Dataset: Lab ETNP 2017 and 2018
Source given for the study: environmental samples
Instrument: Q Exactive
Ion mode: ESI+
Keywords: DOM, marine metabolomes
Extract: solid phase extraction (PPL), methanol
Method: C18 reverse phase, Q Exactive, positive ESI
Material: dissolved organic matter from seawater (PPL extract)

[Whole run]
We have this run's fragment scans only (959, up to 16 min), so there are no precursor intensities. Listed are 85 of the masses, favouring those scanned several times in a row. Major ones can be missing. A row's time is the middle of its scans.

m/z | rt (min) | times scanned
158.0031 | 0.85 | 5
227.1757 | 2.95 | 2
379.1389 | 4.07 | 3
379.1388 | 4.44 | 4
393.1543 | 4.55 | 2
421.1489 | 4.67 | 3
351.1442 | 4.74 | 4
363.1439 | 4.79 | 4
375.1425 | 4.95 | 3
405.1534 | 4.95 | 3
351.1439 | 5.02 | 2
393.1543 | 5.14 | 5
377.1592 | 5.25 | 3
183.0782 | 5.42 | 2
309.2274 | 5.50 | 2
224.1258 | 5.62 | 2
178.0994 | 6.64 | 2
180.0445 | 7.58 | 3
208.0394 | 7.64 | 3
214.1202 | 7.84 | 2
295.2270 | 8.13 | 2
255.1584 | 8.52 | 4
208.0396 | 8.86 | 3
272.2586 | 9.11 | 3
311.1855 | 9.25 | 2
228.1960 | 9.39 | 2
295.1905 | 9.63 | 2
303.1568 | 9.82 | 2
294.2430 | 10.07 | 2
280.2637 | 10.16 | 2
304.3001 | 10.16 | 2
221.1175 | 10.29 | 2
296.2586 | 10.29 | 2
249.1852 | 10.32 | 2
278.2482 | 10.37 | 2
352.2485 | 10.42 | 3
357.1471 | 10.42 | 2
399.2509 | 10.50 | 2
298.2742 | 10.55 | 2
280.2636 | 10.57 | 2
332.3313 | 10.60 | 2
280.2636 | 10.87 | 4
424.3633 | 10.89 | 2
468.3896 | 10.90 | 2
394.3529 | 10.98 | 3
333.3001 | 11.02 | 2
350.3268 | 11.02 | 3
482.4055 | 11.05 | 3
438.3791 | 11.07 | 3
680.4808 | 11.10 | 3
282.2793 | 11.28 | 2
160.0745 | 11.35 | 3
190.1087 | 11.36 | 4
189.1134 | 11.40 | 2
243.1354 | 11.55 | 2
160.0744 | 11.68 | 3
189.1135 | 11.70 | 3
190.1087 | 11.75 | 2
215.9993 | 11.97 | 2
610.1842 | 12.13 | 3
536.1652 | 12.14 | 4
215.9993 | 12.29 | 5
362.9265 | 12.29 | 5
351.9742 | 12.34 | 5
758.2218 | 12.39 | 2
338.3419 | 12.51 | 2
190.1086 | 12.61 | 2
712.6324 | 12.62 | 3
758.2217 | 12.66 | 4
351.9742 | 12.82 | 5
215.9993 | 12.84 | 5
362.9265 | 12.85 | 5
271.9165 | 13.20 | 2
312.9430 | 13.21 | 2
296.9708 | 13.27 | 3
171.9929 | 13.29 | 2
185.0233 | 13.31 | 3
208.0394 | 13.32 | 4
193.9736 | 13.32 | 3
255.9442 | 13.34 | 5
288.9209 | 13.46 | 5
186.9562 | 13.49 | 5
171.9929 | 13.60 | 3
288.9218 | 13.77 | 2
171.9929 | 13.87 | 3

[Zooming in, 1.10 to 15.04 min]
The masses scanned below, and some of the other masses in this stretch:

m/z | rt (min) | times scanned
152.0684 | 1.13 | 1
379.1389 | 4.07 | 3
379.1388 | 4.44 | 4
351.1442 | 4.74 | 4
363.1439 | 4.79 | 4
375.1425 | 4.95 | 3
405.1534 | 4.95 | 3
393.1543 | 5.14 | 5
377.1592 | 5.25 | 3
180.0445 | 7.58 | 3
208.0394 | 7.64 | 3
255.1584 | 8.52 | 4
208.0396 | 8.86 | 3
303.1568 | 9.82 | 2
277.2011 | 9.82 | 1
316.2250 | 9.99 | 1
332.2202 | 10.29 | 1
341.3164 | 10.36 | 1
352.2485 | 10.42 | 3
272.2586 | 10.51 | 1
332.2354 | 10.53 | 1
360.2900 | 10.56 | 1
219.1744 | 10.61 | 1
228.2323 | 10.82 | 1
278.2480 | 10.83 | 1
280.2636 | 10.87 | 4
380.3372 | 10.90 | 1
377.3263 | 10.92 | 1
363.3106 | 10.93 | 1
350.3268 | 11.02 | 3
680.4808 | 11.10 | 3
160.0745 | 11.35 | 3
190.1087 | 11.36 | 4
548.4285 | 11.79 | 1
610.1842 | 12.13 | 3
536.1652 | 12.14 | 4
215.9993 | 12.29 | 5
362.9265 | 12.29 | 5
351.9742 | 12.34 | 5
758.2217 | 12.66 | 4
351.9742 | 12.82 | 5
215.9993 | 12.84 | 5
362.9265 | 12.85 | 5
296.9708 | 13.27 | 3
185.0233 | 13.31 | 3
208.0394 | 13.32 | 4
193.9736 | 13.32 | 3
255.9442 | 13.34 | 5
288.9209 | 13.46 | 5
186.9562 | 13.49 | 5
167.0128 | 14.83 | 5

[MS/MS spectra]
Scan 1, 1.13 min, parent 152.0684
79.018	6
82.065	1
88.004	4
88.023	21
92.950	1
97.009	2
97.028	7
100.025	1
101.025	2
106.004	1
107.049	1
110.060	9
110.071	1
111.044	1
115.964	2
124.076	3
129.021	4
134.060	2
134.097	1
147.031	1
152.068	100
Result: Composition C6H11NNaO2+; not identified further. Another ion of the same compound would help confirm this.

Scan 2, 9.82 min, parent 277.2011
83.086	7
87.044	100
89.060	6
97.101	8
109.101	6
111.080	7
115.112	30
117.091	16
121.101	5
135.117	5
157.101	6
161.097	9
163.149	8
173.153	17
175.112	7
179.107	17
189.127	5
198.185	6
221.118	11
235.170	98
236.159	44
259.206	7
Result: Ion C14H29O5+, likely [M+H]+ of C14H28O5; structure open. This scan alone may not settle the call.
Peaks:
83.086 C6H11+
87.044 C4H7O2+
89.060 C4H9O2+
97.101 C7H13+
109.101 C8H13+
111.080 C7H11O+
115.112 C7H15O+
117.091 C6H13O2+
121.101 C9H13+
135.117 C10H15+
161.097 C11H13O+
163.149 C12H19+
173.153 C10H21O2+
175.112 C12H15O+
179.107 C11H15O2+
189.127 C13H17O+

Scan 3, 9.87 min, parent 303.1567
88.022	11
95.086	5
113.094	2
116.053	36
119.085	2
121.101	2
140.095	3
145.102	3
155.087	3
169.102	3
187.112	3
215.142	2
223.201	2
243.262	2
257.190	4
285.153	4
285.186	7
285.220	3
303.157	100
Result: Best ion formula, uncertain: C16H24NaO4+. This scan alone may not settle the call.

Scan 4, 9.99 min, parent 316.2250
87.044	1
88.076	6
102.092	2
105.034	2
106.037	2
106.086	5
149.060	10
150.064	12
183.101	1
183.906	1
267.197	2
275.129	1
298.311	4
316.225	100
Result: Best ion formula, uncertain: C18H31NNaO2+. Another ion of the same compound would help confirm this.
Peaks:
87.044 C4H7O2+
88.076 C4H10NO+
102.092 C5H12NO+
105.034 C7H5O+
106.086 C4H12NO2+
149.060 C9H9O2+
316.225 C18H31NNaO2+ precursor

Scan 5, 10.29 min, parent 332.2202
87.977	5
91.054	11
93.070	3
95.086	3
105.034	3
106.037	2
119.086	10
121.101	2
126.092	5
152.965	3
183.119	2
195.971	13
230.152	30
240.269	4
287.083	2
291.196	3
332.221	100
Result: Ion C18H31NNaO3+, likely [M+Na]+ of C18H31NO3; structure open. Another ion of the same compound would help confirm this.
Peaks:
91.054 C7H7+
93.070 C7H9+
95.086 C7H11+
105.034 C7H5O+
119.086 C9H11+
121.101 C9H13+
126.092 C7H12NO+
230.152 C13H21NNaO+
291.196 C18H27O3+
332.221 C18H31NNaO3+ precursor

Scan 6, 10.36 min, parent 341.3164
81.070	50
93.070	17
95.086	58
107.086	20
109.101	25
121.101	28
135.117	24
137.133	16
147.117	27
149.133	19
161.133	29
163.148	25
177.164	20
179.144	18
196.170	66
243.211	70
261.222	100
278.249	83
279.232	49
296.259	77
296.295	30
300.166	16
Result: Best ion formula, uncertain: C20H41N2O2+. The call may need more than this one scan.
Peaks:
81.070 C6H9+
93.070 C7H9+
95.086 C7H11+
107.086 C8H11+
109.101 C8H13+
121.101 C9H13+
135.117 C10H15+
137.133 C10H17+
147.117 C11H15+
149.133 C11H17+
161.133 C12H17+
163.148 C12H19+
177.164 C13H21+
179.144 C12H19O+
196.170 C12H22NO+
278.249 C18H32NO+
296.259 C18H34NO2+
296.295 C19H38NO+

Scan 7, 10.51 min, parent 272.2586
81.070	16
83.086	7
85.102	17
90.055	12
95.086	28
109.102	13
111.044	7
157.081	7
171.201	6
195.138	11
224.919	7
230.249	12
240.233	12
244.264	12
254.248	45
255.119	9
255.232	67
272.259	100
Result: Tentatively the lipid NAE 14:0 (C16H33NO2, [M+H]+).
Peaks:
81.070 C6H9+
83.086 C6H11+
85.102 C6H13+
90.055 C3H8NO2+
95.086 C7H11+
109.102 C8H13+
230.249 C14H32NO+
240.233 C15H30NO+
244.264 C15H34NO+
254.248 C16H32NO+
255.232 C16H31O2+
272.259 C16H34NO2+ precursor

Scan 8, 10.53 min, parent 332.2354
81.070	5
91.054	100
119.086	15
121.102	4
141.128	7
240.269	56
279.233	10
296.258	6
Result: By mass alone: 141.128 C9H17O+, 119.086 C9H11+, 91.054 C7H7+. No formula scored well. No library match.

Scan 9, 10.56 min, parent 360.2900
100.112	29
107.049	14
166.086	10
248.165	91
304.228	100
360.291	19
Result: Likely CC(C)(C)c1cc(CCC(=O)NC2CCCCC2)cc(C(C)(C)C)c1O (C23H37NO2, [M+H]+).
Peaks:
100.112 C6H14N+
107.049 C7H7O+ hydroxybenzyl
166.086 C9H12NO2+
248.165 C15H22NO2+
304.228 C19H30NO2+
360.291 C23H38NO2+ precursor
Candidates for C23H37NO2 [M+H]+, with the chance of each:
74% CC(C)(C)c1cc(CCC(=O)NC2CCCCC2)cc(C(C)(C)C)c1O
26% other

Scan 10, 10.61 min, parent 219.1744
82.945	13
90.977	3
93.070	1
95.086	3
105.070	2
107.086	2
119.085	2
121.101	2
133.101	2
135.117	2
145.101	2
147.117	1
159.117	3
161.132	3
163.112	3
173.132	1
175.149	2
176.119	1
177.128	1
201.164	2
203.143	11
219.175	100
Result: Composition C15H23O+; not identified further.
Peaks:
93.070 C7H9+
95.086 C7H11+
105.070 C8H9+
107.086 C8H11+
119.085 C9H11+
121.101 C9H13+
133.101 C10H13+
135.117 C10H15+
145.101 C11H13+
147.117 C11H15+
159.117 C12H15+
161.132 C12H17+
163.112 C11H15O+
173.132 C13H17+
175.149 C13H19+
176.119 C12H16O+•
177.128 C12H17O+
201.164 C15H21+
203.143 C14H19O+
219.175 C15H23O+ precursor

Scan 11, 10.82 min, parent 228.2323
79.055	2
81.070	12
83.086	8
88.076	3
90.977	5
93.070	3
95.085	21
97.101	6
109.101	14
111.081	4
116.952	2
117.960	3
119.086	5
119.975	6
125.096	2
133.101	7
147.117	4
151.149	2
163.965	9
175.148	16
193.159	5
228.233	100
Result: Ion C14H30NO+, likely [M+H]+ of C14H29NO; structure open.
Peaks:
79.055 C6H7+
81.070 C6H9+
83.086 C6H11+
88.076 C4H10NO+
93.070 C7H9+
95.085 C7H11+
97.101 C7H13+
109.101 C8H13+
111.081 C7H11O+
125.096 C8H13O+
151.149 C11H19+
228.233 C14H30NO+ precursor
Candidates for C14H29NO [M+H]+, with the chance of each:
17% Tetradecanamide, CCCCCCCCCCCCCC(N)=O
4% NN-Dimethyllauramide, CCCCCCCCCCCC(=O)N(C)C
79% other

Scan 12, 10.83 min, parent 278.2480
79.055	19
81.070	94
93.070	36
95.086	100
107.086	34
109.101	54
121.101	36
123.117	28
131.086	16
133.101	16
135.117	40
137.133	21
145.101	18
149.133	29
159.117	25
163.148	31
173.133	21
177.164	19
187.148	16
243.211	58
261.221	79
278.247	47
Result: Composition C18H32NO+; not identified further.
Peaks:
79.055 C6H7+
81.070 C6H9+
93.070 C7H9+
95.086 C7H11+
107.086 C8H11+
109.101 C8H13+
121.101 C9H13+
123.117 C9H15+
131.086 C10H11+
133.101 C10H13+
135.117 C10H15+
137.133 C10H17+
145.101 C11H13+
149.133 C11H17+
163.148 C12H19+
177.164 C13H21+
243.211 C18H27+
261.221 C18H29O+
278.247 C18H32NO+ precursor

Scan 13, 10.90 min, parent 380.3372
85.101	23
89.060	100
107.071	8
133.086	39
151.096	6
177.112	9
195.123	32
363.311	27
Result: Likely 3,6,9,12-Tetraoxatetracosan-1-ol, CCCCCCCCCCCCOCCOCCOCCOCCO or a close isomer (C20H42O5, [M+NH4]+).
Peaks:
85.101 C6H13+
107.071 C4H11O3+
151.096 C6H15O4+
195.123 C8H19O5+
363.311 C20H43O5+

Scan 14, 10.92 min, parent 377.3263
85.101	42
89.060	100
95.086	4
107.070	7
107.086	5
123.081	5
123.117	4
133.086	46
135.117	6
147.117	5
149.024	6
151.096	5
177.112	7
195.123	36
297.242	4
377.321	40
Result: Composition C21H45O5+; not identified further.
Peaks:
85.101 C6H13+
95.086 C7H11+
107.070 C4H11O3+
107.086 C8H11+
123.081 C8H11O+
123.117 C9H15+
135.117 C10H15+
147.117 C11H15+
151.096 C6H15O4+
195.123 C8H19O5+

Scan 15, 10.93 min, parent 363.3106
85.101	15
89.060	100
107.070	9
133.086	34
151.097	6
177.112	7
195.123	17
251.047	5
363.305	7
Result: Comes out with scan 13, and the two masses fit one molecule, C20H42O5, as [M+NH4]+ there and [M+H]+ here. That would make the ion C20H43O5+.
Peaks:
85.101 C6H13+
107.070 C4H11O3+
151.097 C6H15O4+
195.123 C8H19O5+

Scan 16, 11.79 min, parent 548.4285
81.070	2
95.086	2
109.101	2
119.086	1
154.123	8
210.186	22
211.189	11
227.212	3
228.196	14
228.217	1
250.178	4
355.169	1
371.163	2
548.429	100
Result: Tentatively the lipid Cer 31:2;O4 (C31H59NO5, [M+Na]+).
Peaks:
81.070 C6H9+
95.086 C7H11+
109.101 C8H13+
119.086 C9H11+
154.123 C9H16NO+
210.186 C13H24NO+
228.196 C13H26NO2+
250.178 C13H25NNaO2+
548.429 C31H59NNaO5+ precursor

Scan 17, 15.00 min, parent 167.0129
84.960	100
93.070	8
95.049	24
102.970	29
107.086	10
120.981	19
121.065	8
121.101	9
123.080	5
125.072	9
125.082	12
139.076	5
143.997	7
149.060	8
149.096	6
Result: Reads as inorganic or metal-containing ion. This scan alone may not settle the call.

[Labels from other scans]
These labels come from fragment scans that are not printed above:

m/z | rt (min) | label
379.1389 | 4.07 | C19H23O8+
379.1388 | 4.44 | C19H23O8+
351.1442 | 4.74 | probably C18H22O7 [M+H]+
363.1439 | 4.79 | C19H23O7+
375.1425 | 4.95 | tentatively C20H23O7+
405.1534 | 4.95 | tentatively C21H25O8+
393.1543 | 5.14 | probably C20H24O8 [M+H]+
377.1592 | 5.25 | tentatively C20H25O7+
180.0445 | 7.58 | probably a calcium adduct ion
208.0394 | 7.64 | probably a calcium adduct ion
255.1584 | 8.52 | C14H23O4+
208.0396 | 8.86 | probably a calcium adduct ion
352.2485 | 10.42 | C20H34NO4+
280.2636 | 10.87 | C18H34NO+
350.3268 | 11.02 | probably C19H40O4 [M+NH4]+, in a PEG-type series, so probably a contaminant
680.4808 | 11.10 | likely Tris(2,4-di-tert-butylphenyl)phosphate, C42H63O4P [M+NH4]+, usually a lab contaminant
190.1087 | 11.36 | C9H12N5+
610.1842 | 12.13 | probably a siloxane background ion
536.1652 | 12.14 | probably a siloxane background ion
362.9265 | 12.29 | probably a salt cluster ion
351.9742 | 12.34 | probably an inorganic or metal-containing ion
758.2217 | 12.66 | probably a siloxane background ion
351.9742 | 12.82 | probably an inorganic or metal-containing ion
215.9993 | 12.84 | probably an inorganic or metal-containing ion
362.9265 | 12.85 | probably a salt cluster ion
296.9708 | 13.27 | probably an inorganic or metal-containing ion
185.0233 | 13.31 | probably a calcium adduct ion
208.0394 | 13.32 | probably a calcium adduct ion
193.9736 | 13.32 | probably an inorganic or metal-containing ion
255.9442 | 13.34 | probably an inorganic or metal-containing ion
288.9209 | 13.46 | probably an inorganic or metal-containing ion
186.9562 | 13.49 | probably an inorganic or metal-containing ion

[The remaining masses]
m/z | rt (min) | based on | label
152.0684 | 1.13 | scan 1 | probably C6H11NNaO2+
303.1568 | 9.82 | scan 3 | tentatively C16H24NaO4+
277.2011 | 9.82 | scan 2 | probably C14H28O5 [M+H]+
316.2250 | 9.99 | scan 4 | tentatively C18H31NNaO2+
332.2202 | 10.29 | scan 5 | probably C18H31NO3 [M+Na]+
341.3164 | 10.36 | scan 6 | tentatively C20H41N2O2+
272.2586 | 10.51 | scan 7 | tentatively NAE 14:0, C16H33NO2 [M+H]+
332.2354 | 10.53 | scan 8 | unknown
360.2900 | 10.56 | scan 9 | likely CC(C)(C)c1cc(CCC(=O)NC2CCCCC2)cc(C(C)(C)C)c1O, C23H37NO2 [M+H]+, usually a lab contaminant
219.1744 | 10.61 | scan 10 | C15H23O+
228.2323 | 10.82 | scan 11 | probably C14H29NO [M+H]+
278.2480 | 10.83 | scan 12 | C18H32NO+
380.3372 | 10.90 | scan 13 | likely 3,6,9,12-Tetraoxatetracosan-1-ol or an isomer, C20H42O5 [M+NH4]+, usually a lab contaminant
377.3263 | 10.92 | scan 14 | C21H45O5+
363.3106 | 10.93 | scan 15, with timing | probably [M+H]+ of the molecule that gives 380.3372 (likely 3,6,9,12-Tetraoxatetracosan-1-ol or an isomer), usually a lab contaminant
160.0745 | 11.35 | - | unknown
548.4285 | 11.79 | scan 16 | tentatively Cer 31:2;O4, C31H59NO5 [M+Na]+
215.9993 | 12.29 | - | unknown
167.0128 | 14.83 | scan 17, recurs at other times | probably an inorganic or metal-containing ion (perhaps background, or a peak's tail)

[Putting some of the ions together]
- At 10.90 min, 2 masses probably come from one molecule, likely 3,6,9,12-Tetraoxatetracosan-1-ol or an isomer (C20H42O5), usually a lab contaminant: 380.3372 [M+NH4]+ and 363.3106 [M+H]+.